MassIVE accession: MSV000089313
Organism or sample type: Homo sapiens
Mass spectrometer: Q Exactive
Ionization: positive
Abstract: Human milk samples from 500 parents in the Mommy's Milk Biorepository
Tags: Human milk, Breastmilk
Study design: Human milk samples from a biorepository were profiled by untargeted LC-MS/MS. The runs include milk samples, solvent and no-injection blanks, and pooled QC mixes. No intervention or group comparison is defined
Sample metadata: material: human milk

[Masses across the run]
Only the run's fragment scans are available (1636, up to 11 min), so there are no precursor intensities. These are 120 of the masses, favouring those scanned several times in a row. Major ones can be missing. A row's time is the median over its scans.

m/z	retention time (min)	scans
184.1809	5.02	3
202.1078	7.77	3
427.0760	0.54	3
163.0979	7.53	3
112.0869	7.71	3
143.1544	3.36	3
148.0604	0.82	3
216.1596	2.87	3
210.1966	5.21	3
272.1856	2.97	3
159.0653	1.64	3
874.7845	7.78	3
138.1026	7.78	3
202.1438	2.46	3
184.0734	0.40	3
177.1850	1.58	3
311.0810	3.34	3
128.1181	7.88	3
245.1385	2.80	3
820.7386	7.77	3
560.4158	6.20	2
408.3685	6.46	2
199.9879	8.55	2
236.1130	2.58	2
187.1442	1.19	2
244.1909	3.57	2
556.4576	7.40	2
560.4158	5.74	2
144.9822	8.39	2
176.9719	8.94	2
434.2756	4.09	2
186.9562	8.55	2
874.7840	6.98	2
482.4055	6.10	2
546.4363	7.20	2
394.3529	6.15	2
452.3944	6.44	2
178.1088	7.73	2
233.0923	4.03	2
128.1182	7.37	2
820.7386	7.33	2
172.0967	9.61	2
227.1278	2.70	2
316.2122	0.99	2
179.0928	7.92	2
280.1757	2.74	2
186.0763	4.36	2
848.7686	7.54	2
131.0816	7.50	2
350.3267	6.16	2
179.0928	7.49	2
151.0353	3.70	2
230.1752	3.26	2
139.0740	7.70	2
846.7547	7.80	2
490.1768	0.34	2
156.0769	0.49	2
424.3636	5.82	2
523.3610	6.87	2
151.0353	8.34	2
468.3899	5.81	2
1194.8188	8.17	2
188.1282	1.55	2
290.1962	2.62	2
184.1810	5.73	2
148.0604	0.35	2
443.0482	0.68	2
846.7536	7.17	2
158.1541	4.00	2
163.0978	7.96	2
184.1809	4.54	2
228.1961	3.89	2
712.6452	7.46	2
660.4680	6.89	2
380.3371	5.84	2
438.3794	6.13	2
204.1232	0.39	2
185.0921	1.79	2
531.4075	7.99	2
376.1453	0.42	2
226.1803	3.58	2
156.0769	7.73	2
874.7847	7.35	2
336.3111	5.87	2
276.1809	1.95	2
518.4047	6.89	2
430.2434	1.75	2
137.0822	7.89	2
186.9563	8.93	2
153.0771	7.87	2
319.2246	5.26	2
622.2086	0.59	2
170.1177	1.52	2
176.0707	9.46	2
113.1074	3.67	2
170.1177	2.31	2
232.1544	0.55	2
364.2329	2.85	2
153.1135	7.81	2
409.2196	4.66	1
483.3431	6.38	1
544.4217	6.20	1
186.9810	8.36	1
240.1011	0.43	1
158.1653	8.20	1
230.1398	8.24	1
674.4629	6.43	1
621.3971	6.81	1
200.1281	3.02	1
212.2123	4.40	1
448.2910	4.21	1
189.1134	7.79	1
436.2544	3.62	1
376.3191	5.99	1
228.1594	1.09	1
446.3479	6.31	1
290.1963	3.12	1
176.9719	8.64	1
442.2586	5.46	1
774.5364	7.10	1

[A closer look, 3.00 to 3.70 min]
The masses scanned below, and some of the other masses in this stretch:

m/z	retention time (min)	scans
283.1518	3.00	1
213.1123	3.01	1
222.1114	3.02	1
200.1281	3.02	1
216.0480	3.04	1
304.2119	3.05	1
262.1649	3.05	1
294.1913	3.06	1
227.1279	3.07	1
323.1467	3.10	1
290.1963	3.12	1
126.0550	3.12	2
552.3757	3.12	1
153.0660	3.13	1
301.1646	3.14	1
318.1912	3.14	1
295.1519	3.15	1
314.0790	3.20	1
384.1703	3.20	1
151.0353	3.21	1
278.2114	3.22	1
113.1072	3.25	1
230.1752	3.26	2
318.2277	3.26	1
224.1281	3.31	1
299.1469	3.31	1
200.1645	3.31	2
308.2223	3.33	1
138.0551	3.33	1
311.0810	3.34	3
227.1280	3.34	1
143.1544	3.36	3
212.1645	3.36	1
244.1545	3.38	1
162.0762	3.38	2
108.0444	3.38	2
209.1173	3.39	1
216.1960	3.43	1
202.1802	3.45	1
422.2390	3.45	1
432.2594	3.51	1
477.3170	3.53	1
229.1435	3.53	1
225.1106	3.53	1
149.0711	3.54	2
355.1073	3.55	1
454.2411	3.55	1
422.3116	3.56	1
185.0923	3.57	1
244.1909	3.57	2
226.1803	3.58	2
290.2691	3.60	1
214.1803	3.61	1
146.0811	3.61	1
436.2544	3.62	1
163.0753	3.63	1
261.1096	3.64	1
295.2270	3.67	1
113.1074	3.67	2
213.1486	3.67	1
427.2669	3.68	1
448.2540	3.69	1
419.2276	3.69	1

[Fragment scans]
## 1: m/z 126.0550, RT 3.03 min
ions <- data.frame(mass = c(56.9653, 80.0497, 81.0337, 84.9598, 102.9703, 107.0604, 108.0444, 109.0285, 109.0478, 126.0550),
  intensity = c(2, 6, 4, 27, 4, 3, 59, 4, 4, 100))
Likely formula C6H7NO2 ([M+H]+, ion C6H8NO2+). Estimated probability 0.96. Likely class: Phenols.
Annotated peaks:
80.0497 = C5H6N+ (CH2O2 lost)
81.0337 = C5H5O+ (CH3NO lost)
108.0444 = C6H6NO+ (H2O lost)
109.0285 = C6H5O2+ (NH3 lost)
126.0550 = C6H8NO2+ precursor
Ranked candidates for C6H7NO2 [M+H]+:
4-aminobenzene-1,3-diol, Nc1ccc(O)cc1O: 0.11
4-Aminocatechol, Nc1ccc(O)c(O)c1: 0.11
3-aminobenzene-1,2-diol, Nc1cccc(O)c1O: 0.07
2-aminobenzene-1,3-diol, Nc1c(O)cccc1O: 0.05
aminohydroquinone, Nc1cc(O)ccc1O: 0.04
not listed: 0.62

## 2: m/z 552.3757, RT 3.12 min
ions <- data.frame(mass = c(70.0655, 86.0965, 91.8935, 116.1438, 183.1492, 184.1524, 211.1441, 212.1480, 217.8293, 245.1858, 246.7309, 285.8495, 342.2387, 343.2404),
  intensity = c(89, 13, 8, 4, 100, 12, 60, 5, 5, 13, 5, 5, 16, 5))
Likely formula C28H49N5O6 ([M+H]+, ion C28H50N5O6+). Estimated probability 0.97.
Annotated peaks:
70.0655 = C4H8N+
86.0965 = C5H12N+
116.1438 = C7H18N+
183.1492 = C10H19N2O+
211.1441 = C11H19N2O2+
245.1858 = C12H25N2O3+
342.2387 = C17H32N3O4+

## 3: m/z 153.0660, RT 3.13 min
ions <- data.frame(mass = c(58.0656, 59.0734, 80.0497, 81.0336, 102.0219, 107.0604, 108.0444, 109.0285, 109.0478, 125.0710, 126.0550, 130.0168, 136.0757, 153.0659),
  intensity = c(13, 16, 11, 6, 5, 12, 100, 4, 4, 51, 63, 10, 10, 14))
Likely formula C7H8N2O2 ([M+H]+, ion C7H9N2O2+). Estimated probability 0.85.
Annotated peaks:
80.0497 = C5H6N+ (C2H3NO2 lost)
81.0336 = C5H5O+ (C2H4N2O lost)
107.0604 = C6H7N2+ (CH2O2 lost)
108.0444 = C6H6NO+ (CH3NO lost)
109.0285 = C6H5O2+ (CH4N2 lost)
125.0710 = C6H9N2O+ (CO lost)
126.0550 = C6H8NO2+ (HCN lost)
153.0659 = C7H9N2O2+ precursor

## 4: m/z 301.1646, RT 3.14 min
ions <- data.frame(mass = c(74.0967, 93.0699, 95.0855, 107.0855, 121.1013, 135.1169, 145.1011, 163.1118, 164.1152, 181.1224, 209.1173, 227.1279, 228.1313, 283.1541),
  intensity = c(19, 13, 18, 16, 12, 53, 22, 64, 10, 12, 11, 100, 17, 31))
Likely formula C15H24O6 ([M+H]+, ion C15H25O6+). Estimated probability 0.73.
Annotated peaks:
93.0699 = C7H9+
95.0855 = C7H11+
107.0855 = C8H11+
121.1013 = C9H13+
135.1169 = C10H15+
145.1011 = C11H13+
163.1118 = C11H15O+
181.1224 = C11H17O2+
209.1173 = C12H17O3+ (C3H8O3 lost)
227.1279 = C12H19O4+ (C3H6O2 lost)
283.1541 = C15H23O5+ (H2O lost)

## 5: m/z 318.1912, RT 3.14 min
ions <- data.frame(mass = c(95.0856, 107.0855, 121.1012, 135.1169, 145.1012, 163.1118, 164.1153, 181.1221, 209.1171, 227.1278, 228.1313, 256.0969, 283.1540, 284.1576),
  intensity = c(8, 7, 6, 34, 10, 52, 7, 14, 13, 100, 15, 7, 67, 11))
Comes out with scan 4, and the two masses fit one molecule, C15H24O6, as [M+H]+ there and [M+NH4]+ here. That would make the ion C15H28NO6+.
Annotated peaks:
95.0856 = C7H11+
107.0855 = C8H11+
121.1012 = C9H13+
135.1169 = C10H15+
145.1012 = C11H13+
163.1118 = C11H15O+
181.1221 = C11H17O2+
209.1171 = C12H17O3+
227.1278 = C12H19O4+ (C3H9NO2 lost)
283.1540 = C15H23O5+ (H2O + NH3 lost)

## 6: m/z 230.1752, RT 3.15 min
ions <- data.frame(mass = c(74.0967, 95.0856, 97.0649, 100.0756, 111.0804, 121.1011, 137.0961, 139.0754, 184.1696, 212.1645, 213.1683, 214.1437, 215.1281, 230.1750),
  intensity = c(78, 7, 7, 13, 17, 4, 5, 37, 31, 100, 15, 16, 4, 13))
Likely formula C12H23NO3 ([M+H]+, ion C12H24NO3+). Estimated probability 0.91. Likely class: Fatty Acyls.
Annotated peaks:
74.0967 = C4H12N+
95.0856 = C7H11+
97.0649 = C6H9O+
100.0756 = C5H10NO+
111.0804 = C7H11O+
121.1011 = C9H13+
137.0961 = C9H13O+
184.1696 = C11H22NO+ (CH2O2 lost)
212.1645 = C12H22NO2+ (H2O lost)
214.1437 = C11H20NO3+ (CH4 lost)
230.1750 = C12H24NO3+ precursor
Ranked candidates for C12H23NO3 [M+H]+:
8-(diethylamino)-8-oxooctanoic acid, CCN(CC)C(=O)CCCCCCC(=O)O: 0.35
not listed: 0.65

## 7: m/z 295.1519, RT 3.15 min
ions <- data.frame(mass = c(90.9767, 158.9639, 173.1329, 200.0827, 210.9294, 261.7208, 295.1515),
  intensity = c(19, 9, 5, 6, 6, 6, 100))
Best ion formula, uncertain: C14H24NaO5+. Another ion of the same compound would help confirm this.

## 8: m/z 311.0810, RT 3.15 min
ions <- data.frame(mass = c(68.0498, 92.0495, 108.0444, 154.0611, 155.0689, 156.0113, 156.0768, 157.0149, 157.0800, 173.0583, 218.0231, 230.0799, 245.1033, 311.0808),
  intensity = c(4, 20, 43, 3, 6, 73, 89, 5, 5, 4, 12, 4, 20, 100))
Putatively Sulfadimethoxine (C12H14N4O4S, [M+H]+): COc1cc(NS(=O)(=O)c2ccc(N)cc2)nc(OC)n1 Could also be Sulfadoxine (COc1ncnc(NS(=O)(=O)c2ccc(N)cc2)c1OC). (Benzene and substituted derivatives).
Annotated peaks:
92.0495 = C6H6N+
108.0444 = C6H6NO+
154.0611 = C6H8N3O2+
156.0113 = C6H6NO2S+
156.0768 = C6H10N3O2+
218.0231 = C6H8N3O4S+ (C6H7N lost)
245.1033 = C12H13N4O2+ (H2O2S lost)
311.0808 = C12H15N4O4S+ precursor

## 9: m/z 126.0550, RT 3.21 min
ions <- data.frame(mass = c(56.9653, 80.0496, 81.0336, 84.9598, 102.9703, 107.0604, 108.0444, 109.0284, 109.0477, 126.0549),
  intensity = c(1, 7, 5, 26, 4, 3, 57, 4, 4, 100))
Likely formula C6H7NO2 ([M+H]+, ion C6H8NO2+). Estimated probability 0.96. Likely class: Phenols.
Annotated peaks:
80.0496 = C5H6N+ (CH2O2 lost)
81.0336 = C5H5O+ (CH3NO lost)
108.0444 = C6H6NO+ (H2O lost)
109.0284 = C6H5O2+ (NH3 lost)
126.0549 = C6H8NO2+ precursor
Ranked candidates for C6H7NO2 [M+H]+:
4-aminobenzene-1,3-diol, Nc1ccc(O)cc1O: 0.11
4-Aminocatechol, Nc1ccc(O)c(O)c1: 0.11
3-aminobenzene-1,2-diol, Nc1cccc(O)c1O: 0.07
2-aminobenzene-1,3-diol, Nc1c(O)cccc1O: 0.05
aminohydroquinone, Nc1cc(O)ccc1O: 0.04
not listed: 0.62

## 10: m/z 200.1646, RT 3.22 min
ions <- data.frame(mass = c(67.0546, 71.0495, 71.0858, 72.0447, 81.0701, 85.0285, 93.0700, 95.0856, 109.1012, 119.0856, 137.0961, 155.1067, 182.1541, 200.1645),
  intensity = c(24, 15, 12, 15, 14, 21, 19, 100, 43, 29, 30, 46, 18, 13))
Ion formula C11H22NO2+; adduct and structure open. Estimated probability 0.99.
Annotated peaks:
67.0546 = C5H7+
71.0495 = C4H7O+
71.0858 = C5H11+
81.0701 = C6H9+
85.0285 = C4H5O2+
93.0700 = C7H9+
95.0856 = C7H11+
109.1012 = C8H13+ (C3H9NO2 lost)
119.0856 = C9H11+
137.0961 = C9H13O+
155.1067 = C9H15O2+ (C2H7N lost)
182.1541 = C11H20NO+ (H2O lost)
200.1645 = C11H22NO2+ precursor

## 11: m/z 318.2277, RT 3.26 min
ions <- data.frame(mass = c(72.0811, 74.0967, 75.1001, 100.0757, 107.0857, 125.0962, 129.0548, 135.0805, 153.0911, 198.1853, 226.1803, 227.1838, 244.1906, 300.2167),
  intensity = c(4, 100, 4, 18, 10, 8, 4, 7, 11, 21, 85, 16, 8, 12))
Likely formula C16H31NO5 ([M+H]+, ion C16H32NO5+). Estimated probability 0.99.
Annotated peaks:
74.0967 = C4H12N+
100.0757 = C5H10NO+
107.0857 = C8H11+
125.0962 = C8H13O+
135.0805 = C9H11O+
153.0911 = C9H13O2+
198.1853 = C12H24NO+
226.1803 = C13H24NO2+ (C3H8O3 lost)
244.1906 = C13H26NO3+ (C3H6O2 lost)
300.2167 = C16H30NO4+ (H2O lost)
Ranked candidates for C16H31NO5 [M+H]+:
CCN(CC)C(=O)CCCCCCCC(=O)OCC(O)CO (in silico): 0.11
not listed: 0.89

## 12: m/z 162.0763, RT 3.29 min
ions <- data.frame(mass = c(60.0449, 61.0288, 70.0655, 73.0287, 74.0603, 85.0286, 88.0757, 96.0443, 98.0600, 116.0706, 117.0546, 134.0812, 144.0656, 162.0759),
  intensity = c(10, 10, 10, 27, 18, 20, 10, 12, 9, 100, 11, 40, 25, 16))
Ion formula C6H12NO4+; adduct and structure open. Estimated probability 1.00.
Annotated peaks:
60.0449 = C2H6NO+
61.0288 = C2H5O2+
70.0655 = C4H8N+ (C2H4O4 lost)
73.0287 = C3H5O2+ (C3H7NO2 lost)
74.0603 = C3H8NO+ (C3H4O3 lost)
85.0286 = C4H5O2+ (C2H7NO2 lost)
88.0757 = C4H10NO+ (C2H2O3 lost)
96.0443 = C5H6NO+
98.0600 = C5H8NO+ (CH2O2 + H2O lost)
116.0706 = C5H10NO2+ (CH2O2 lost)
117.0546 = C5H9O3+ (CH3NO lost)
134.0812 = C5H12NO3+ (CO lost)
144.0656 = C6H10NO3+ (H2O lost)
162.0759 = C6H12NO4+ precursor

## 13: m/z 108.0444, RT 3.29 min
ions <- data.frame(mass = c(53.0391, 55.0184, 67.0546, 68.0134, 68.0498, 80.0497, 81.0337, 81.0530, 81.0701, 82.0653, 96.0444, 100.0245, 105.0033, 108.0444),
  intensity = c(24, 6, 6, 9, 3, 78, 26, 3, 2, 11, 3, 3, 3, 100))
Ion formula C6H6NO+; adduct and structure open. Estimated probability 0.99.
Annotated peaks:
53.0391 = C4H5+ (C2HNO lost)
55.0184 = C3H3O+ (C3H3N lost)
68.0134 = C3H2NO+ (C3H4 lost)
80.0497 = C5H6N+ (CO lost)
81.0337 = C5H5O+ (HCN lost)
108.0444 = C6H6NO+ precursor
Ranked candidates:
3-amino-4-hydroxycyclohexa-2,5-dien-1-one, NC1=CC(=O)C=CC1O as [M+H-H2O]+: 0.09
Pyridine-3-carbaldehyde, O=Cc1cccnc1 as [M+H]+: 0.05
not listed: 0.86

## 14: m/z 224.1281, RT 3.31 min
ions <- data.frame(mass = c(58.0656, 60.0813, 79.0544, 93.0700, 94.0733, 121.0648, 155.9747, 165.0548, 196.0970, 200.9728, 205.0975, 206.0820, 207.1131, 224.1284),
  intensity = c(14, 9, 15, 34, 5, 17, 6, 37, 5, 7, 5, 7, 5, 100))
Ion formula C12H18NO3+; adduct and structure open. Estimated probability 1.00.
Annotated peaks:
58.0656 = C3H8N+
60.0813 = C3H10N+
79.0544 = C6H7+
93.0700 = C7H9+
121.0648 = C8H9O+
165.0548 = C9H9O3+ (C3H9N lost)
196.0970 = C10H14NO3+ (C2H4 lost)
224.1284 = C12H18NO3+ precursor

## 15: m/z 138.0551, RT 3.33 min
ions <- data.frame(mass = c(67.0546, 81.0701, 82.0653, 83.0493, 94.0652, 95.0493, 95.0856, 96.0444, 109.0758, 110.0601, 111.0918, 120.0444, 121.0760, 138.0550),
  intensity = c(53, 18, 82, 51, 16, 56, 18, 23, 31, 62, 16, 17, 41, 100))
Ion formula C7H8NO2+; adduct and structure open. Estimated probability 0.99.
Annotated peaks:
67.0546 = C5H7+ (C2HNO2 lost)
82.0653 = C5H8N+ (C2O2 lost)
83.0493 = C5H7O+ (C2HNO lost)
94.0652 = C6H8N+ (CO2 lost)
95.0493 = C6H7O+ (HNCO lost)
96.0444 = C5H6NO+ (C2H2O lost)
110.0601 = C6H8NO+ (CO lost)
120.0444 = C7H6NO+ (H2O lost)
138.0550 = C7H8NO2+ precursor

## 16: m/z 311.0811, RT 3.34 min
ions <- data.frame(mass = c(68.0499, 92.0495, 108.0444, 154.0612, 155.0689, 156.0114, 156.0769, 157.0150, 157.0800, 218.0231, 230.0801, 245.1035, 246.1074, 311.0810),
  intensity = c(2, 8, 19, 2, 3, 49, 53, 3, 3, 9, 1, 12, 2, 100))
Putatively Sulfadimethoxine (C12H14N4O4S, [M+H]+): COc1cc(NS(=O)(=O)c2ccc(N)cc2)nc(OC)n1 A positional isomer or stereoisomer could give the same spectrum. Class: Benzenoids / Benzene and substituted derivatives.
Annotated peaks:
92.0495 = C6H6N+
108.0444 = C6H6NO+
154.0612 = C6H8N3O2+
156.0114 = C6H6NO2S+
156.0769 = C6H10N3O2+
218.0231 = C6H8N3O4S+ (C6H7N lost)
245.1035 = C12H13N4O2+ (H2O2S lost)
311.0810 = C12H15N4O4S+ precursor

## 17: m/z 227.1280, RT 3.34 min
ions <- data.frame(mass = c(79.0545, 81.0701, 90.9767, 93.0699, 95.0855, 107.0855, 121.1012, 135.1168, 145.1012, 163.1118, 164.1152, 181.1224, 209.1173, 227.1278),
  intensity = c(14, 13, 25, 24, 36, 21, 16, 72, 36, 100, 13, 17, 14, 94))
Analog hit: Dodecanedioic acid | O=C(O)CCCCCCCCCCC(=O)O | [M+H]+ | delta -4.0313 | -H4. That gives C12H18O4 ([M+H]+). The formula is firmer than the structure.
Annotated peaks:
79.0545 = C6H7+
81.0701 = C6H9+
93.0699 = C7H9+
95.0855 = C7H11+
107.0855 = C8H11+
121.1012 = C9H13+
135.1168 = C10H15+ (C2H4O4 lost)
145.1012 = C11H13+
163.1118 = C11H15O+ (CH2O2 + H2O lost)
181.1224 = C11H17O2+ (CH2O2 lost)
209.1173 = C12H17O3+ (H2O lost)
227.1278 = C12H19O4+ precursor

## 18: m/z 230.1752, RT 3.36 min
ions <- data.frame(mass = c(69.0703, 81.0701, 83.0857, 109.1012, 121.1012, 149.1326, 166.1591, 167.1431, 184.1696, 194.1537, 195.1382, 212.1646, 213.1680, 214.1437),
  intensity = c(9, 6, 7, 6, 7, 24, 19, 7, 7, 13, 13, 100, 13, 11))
Likely formula C12H23NO3 ([M+H]+, ion C12H24NO3+). Estimated probability 0.96. Likely class: Fatty Acyls.
Annotated peaks:
69.0703 = C5H9+
81.0701 = C6H9+
83.0857 = C6H11+
109.1012 = C8H13+
121.1012 = C9H13+
149.1326 = C11H17+
166.1591 = C11H20N+ (CH2O2 + H2O lost)
167.1431 = C11H19O+ (CH5NO2 lost)
184.1696 = C11H22NO+ (CH2O2 lost)
194.1537 = C12H20NO+ (2 H2O lost)
195.1382 = C12H19O2+ (H2O + NH3 lost)
212.1646 = C12H22NO2+ (H2O lost)
214.1437 = C11H20NO3+ (CH4 lost)
Ranked candidates for C12H23NO3 [M+H]+:
12-amino-12-oxododecanoic acid, NC(=O)CCCCCCCCCCC(=O)O (in silico): 0.21
not listed: 0.79

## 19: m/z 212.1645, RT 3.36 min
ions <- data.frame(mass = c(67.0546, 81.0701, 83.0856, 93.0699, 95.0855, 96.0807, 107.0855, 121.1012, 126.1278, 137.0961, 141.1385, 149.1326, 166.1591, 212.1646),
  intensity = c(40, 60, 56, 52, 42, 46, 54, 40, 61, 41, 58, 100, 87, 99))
Ion formula C12H22NO2+; adduct and structure open. Estimated probability 0.98.
Annotated peaks:
67.0546 = C5H7+
81.0701 = C6H9+
83.0856 = C6H11+
93.0699 = C7H9+
95.0855 = C7H11+
96.0807 = C6H10N+
107.0855 = C8H11+
121.1012 = C9H13+ (C3H9NO2 lost)
126.1278 = C8H16N+ (C4H6O2 lost)
137.0961 = C9H13O+ (C3H9NO lost)
149.1326 = C11H17+ (CH5NO2 lost)
166.1591 = C11H20N+ (CH2O2 lost)
212.1646 = C12H22NO2+ precursor

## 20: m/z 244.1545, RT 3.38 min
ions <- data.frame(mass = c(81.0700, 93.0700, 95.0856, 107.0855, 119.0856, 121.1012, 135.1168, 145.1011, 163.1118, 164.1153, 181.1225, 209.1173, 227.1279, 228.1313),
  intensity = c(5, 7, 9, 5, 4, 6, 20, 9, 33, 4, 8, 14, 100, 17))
Comes out with scan 17, and the two masses fit one molecule, C12H18O4, as [M+H]+ there and [M+NH4]+ here. So this ion is probably C12H22NO4+.
Annotated peaks:
81.0700 = C6H9+
93.0700 = C7H9+
95.0856 = C7H11+
107.0855 = C8H11+
121.1012 = C9H13+
135.1168 = C10H15+
145.1011 = C11H13+
163.1118 = C11H15O+
181.1225 = C11H17O2+ (CH5NO2 lost)
209.1173 = C12H17O3+ (H2O + NH3 lost)
227.1279 = C12H19O4+ (NH3 lost)

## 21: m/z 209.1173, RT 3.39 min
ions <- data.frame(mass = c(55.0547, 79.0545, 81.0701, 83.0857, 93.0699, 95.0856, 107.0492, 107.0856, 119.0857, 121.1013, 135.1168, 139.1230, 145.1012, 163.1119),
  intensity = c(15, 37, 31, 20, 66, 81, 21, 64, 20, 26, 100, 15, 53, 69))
Elutes with scan 17, and the two masses fit one molecule, C12H18O4, as [M+H]+ there and [M+H-H2O]+ here. So this ion is probably C12H17O3+.
Annotated peaks:
55.0547 = C4H7+
79.0545 = C6H7+
81.0701 = C6H9+
93.0699 = C7H9+
95.0856 = C7H11+
107.0492 = C7H7O+
107.0856 = C8H11+
119.0857 = C9H11+ (C3H6O3 lost)
121.1013 = C9H13+ (C3H4O3 lost)
135.1168 = C10H15+ (C2H2O3 lost)
145.1012 = C11H13+ (CH2O2 + H2O lost)
163.1119 = C11H15O+ (CH2O2 lost)

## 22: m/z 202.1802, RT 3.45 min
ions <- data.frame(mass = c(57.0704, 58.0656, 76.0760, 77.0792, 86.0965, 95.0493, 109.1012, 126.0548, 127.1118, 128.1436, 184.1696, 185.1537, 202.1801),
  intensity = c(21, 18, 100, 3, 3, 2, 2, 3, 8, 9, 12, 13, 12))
[M+H]+ of C11H23NO2; best candidate, uncertain: N-(2-hydroxypropyl)octanamide, CCCCCCCC(=O)NCC(C)O. Estimated probability 0.59.
Annotated peaks:
57.0704 = C4H9+
58.0656 = C3H8N+
76.0760 = C3H10NO+
127.1118 = C8H15O+ (C3H9NO lost)
128.1436 = C8H18N+ (C3H6O2 lost)
184.1696 = C11H22NO+ (H2O lost)
185.1537 = C11H21O2+ (NH3 lost)
202.1801 = C11H24NO2+ precursor
Ranked candidates for C11H23NO2 [M+H]+:
N-(2-hydroxypropyl)octanamide, CCCCCCCC(=O)NCC(C)O: 0.59
not listed: 0.41

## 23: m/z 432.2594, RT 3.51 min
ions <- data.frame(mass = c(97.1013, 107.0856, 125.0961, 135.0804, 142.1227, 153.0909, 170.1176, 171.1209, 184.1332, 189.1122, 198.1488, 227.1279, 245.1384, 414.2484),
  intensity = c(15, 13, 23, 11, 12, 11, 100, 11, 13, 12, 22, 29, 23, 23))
Ion formula C21H38NO8+; adduct and structure open. Estimated probability 0.93.
Annotated peaks:
97.1013 = C7H13+
107.0856 = C8H11+
125.0961 = C8H13O+
135.0804 = C9H11O+
142.1227 = C8H16NO+
153.0909 = C9H13O2+
170.1176 = C9H16NO2+
184.1332 = C10H18NO2+
189.1122 = C9H17O4+
198.1488 = C11H20NO2+
227.1279 = C12H19O4+
245.1384 = C12H21O5+
414.2484 = C21H36NO7+ (H2O lost)

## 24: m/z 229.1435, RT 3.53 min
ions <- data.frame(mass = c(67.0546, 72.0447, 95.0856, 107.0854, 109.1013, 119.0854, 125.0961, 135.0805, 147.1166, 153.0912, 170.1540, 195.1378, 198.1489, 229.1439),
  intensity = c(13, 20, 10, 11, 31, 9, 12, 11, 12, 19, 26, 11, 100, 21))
Best ion formula, uncertain: C12H21O4+.

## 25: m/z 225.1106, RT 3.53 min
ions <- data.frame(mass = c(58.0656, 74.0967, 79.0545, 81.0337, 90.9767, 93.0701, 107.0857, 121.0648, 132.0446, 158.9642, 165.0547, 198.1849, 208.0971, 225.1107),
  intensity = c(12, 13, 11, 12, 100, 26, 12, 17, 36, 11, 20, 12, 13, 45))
By mass alone: 121.0648 C8H9O+, 107.0857 C8H11+, 93.0701 C7H9+, 81.0337 C5H5O+, 79.0545 C6H7+, 74.0967 C4H12N+.

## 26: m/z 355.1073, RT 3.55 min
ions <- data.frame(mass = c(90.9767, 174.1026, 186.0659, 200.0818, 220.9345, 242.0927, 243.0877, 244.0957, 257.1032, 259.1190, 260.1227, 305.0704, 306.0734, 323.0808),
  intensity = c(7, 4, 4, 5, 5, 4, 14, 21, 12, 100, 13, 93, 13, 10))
Likely formula C14H18N4O5S ([M+H]+, ion C14H19N4O5S+). Estimated probability 0.96.
Annotated peaks:
174.1026 = C10H12N3+
186.0659 = C10H8N3O+
200.0818 = C11H10N3O+
242.0927 = C13H12N3O2+
243.0877 = C12H11N4O2+
244.0957 = C12H12N4O2+•
257.1032 = C13H13N4O2+
259.1190 = C13H15N4O2+ (CH4O3S lost)
305.0704 = C13H13N4O3S+
323.0808 = C13H15N4O4S+ (CH4O lost)

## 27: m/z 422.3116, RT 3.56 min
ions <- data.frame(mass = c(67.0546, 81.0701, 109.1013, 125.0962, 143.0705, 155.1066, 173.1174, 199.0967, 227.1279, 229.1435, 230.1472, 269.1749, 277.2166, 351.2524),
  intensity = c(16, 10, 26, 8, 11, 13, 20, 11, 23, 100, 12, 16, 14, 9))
A weak lead: MG 18:1;O3, C21H40O7, [M+NH4]+. Estimated probability 0.50.
Annotated peaks:
67.0546 = C5H7+
81.0701 = C6H9+
109.1013 = C8H13+
125.0962 = C8H13O+
143.0705 = C7H11O3+
155.1066 = C9H15O2+
173.1174 = C9H17O3+
199.0967 = C10H15O4+
227.1279 = C12H19O4+
229.1435 = C12H21O4+
277.2166 = C18H29O2+
351.2524 = C21H35O4+

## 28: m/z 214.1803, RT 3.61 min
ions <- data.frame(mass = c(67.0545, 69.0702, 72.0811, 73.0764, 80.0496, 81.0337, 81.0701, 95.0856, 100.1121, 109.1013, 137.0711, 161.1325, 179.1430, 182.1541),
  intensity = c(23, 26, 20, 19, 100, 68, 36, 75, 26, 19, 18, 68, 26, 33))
Ion formula C12H24NO2+; adduct and structure open. Estimated probability 1.00.
Annotated peaks:
67.0545 = C5H7+
69.0702 = C5H9+
81.0337 = C5H5O+
81.0701 = C6H9+
95.0856 = C7H11+
109.1013 = C8H13+
161.1325 = C12H17+ (2 H2O + NH3 lost)
179.1430 = C12H19O+ (H2O + NH3 lost)
182.1541 = C11H20NO+ (CH4O lost)

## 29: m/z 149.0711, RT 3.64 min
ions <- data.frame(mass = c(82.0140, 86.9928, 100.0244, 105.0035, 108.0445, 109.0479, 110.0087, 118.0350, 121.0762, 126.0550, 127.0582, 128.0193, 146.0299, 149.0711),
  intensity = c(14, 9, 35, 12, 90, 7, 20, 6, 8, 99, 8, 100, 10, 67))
Best ion formula, uncertain: C8H9N2O+. Some main peaks are unassigned, so the spectrum may be mixed.

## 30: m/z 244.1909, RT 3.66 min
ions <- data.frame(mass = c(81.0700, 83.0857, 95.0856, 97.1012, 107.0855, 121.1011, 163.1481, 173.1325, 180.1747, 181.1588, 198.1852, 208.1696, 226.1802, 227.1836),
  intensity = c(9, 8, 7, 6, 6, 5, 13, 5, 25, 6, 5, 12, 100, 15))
Likely formula C13H25NO3 ([M+H]+, ion C13H26NO3+). Estimated probability 0.98. Likely class: Fatty Acyls.
Annotated peaks:
81.0700 = C6H9+
83.0857 = C6H11+
95.0856 = C7H11+
97.1012 = C7H13+
107.0855 = C8H11+
121.1011 = C9H13+
163.1481 = C12H19+
173.1325 = C13H17+
180.1747 = C12H22N+ (CH2O2 + H2O lost)
181.1588 = C12H21O+ (CH5NO2 lost)
198.1852 = C12H24NO+ (CH2O2 lost)
208.1696 = C13H22NO+ (2 H2O lost)
226.1802 = C13H24NO2+ (H2O lost)
Ranked candidates for C13H25NO3 [M+H]+:
13-amino-13-oxotridecanoic acid, NC(=O)CCCCCCCCCCCC(=O)O (in silico): 0.21
not listed: 0.79

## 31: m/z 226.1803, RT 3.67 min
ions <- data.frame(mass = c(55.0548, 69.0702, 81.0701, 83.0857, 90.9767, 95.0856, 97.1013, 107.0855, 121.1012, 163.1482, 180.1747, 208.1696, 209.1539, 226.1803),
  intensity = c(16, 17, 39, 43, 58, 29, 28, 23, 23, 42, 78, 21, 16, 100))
Best ion formula, uncertain: C13H24NO2+. Estimated probability 0.88.
Annotated peaks:
55.0548 = C4H7+
69.0702 = C5H9+
81.0701 = C6H9+
83.0857 = C6H11+
95.0856 = C7H11+
97.1013 = C7H13+
107.0855 = C8H11+
121.1012 = C9H13+
163.1482 = C12H19+ (CH5NO2 lost)
180.1747 = C12H22N+ (CH2O2 lost)
208.1696 = C13H22NO+ (H2O lost)
209.1539 = C13H21O2+ (NH3 lost)
226.1803 = C13H24NO2+ precursor

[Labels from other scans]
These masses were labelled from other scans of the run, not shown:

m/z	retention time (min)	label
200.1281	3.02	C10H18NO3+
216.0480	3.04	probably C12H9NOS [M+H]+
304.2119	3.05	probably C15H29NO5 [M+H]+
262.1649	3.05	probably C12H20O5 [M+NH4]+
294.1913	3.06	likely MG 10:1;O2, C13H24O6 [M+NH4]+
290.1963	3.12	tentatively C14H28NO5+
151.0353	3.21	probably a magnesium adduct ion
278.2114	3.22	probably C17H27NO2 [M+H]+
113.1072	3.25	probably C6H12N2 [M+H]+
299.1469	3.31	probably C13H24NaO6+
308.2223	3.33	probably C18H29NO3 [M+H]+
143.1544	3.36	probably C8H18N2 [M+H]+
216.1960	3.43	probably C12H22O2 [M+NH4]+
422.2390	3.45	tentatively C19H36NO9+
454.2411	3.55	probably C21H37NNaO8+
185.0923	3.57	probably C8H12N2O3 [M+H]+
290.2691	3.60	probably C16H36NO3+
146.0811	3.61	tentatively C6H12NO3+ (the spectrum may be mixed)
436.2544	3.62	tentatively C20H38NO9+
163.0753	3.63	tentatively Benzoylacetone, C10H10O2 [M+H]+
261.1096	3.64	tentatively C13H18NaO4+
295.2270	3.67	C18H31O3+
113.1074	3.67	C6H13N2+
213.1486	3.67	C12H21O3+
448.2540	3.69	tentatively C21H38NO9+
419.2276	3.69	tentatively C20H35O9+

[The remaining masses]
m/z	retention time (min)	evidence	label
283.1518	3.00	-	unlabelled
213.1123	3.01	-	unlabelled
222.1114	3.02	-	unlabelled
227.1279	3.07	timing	probably [M+H-H2O]+ of the molecule that gives 262.1649 (C12H20O5)
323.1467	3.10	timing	probably [M+Na]+ of the molecule that gives 301.1646 (C15H24O6)
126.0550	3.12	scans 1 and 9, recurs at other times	probably C6H7NO2 [M+H]+ (perhaps background, or a peak's tail)
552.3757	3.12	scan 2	probably C28H49N5O6 [M+H]+
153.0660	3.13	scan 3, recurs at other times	probably C7H8N2O2 [M+H]+ (perhaps background, or a peak's tail)
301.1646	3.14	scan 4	probably C15H24O6 [M+H]+
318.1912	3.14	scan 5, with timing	probably [M+NH4]+ of the molecule that gives 301.1646 (C15H24O6)
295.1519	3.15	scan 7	tentatively C14H24NaO5+
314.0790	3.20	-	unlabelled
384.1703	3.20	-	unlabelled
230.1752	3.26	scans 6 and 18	probably C12H23NO3 [M+H]+
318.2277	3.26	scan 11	probably C16H31NO5 [M+H]+
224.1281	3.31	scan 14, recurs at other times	C12H18NO3+ (perhaps background, or a peak's tail)
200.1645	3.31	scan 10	C11H22NO2+
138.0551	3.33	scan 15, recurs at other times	C7H8NO2+ (perhaps background, or a peak's tail)
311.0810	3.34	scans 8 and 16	putatively Sulfadimethoxine or an isomer, C12H14N4O4S [M+H]+, often an added standard
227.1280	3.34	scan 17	probably C12H18O4 [M+H]+
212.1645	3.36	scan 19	C12H22NO2+
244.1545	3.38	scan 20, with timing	probably [M+NH4]+ of the molecule that gives 227.1280 (C12H18O4)
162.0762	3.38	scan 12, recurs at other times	C6H12NO4+ (perhaps background, or a peak's tail)
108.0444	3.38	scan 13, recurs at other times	C6H6NO+ (perhaps background, or a peak's tail)
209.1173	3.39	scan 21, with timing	probably [M+H-H2O]+ of the molecule that gives 227.1280 (C12H18O4)
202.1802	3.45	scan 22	tentatively N-(2-hydroxypropyl)octanamide, C11H23NO2 [M+H]+, usually a lab contaminant
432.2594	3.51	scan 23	C21H38NO8+
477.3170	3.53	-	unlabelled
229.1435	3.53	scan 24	tentatively C12H21O4+
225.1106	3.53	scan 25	unlabelled
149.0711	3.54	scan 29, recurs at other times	tentatively C8H9N2O+ (the spectrum may be mixed) (perhaps background, or a peak's tail)
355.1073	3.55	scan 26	probably C14H18N4O5S [M+H]+
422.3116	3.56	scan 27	tentatively MG 18:1;O3, C21H40O7 [M+NH4]+
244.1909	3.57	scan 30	probably C13H25NO3 [M+H]+
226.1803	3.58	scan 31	tentatively C13H24NO2+
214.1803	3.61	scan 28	C12H24NO2+
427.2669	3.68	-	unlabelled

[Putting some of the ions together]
- At 3.05 min, 2 masses probably come from one molecule, C12H20O5: 262.1649 [M+NH4]+ and 227.1279 [M+H-H2O]+.
- At 3.14 min, 3 masses probably come from one molecule, C15H24O6: 301.1646 [M+H]+, 323.1467 [M+Na]+ and 318.1912 [M+NH4]+.
- At 3.34 min, 3 masses probably come from one molecule, C12H18O4: 227.1280 [M+H]+, 244.1545 [M+NH4]+ and 209.1173 [M+H-H2O]+.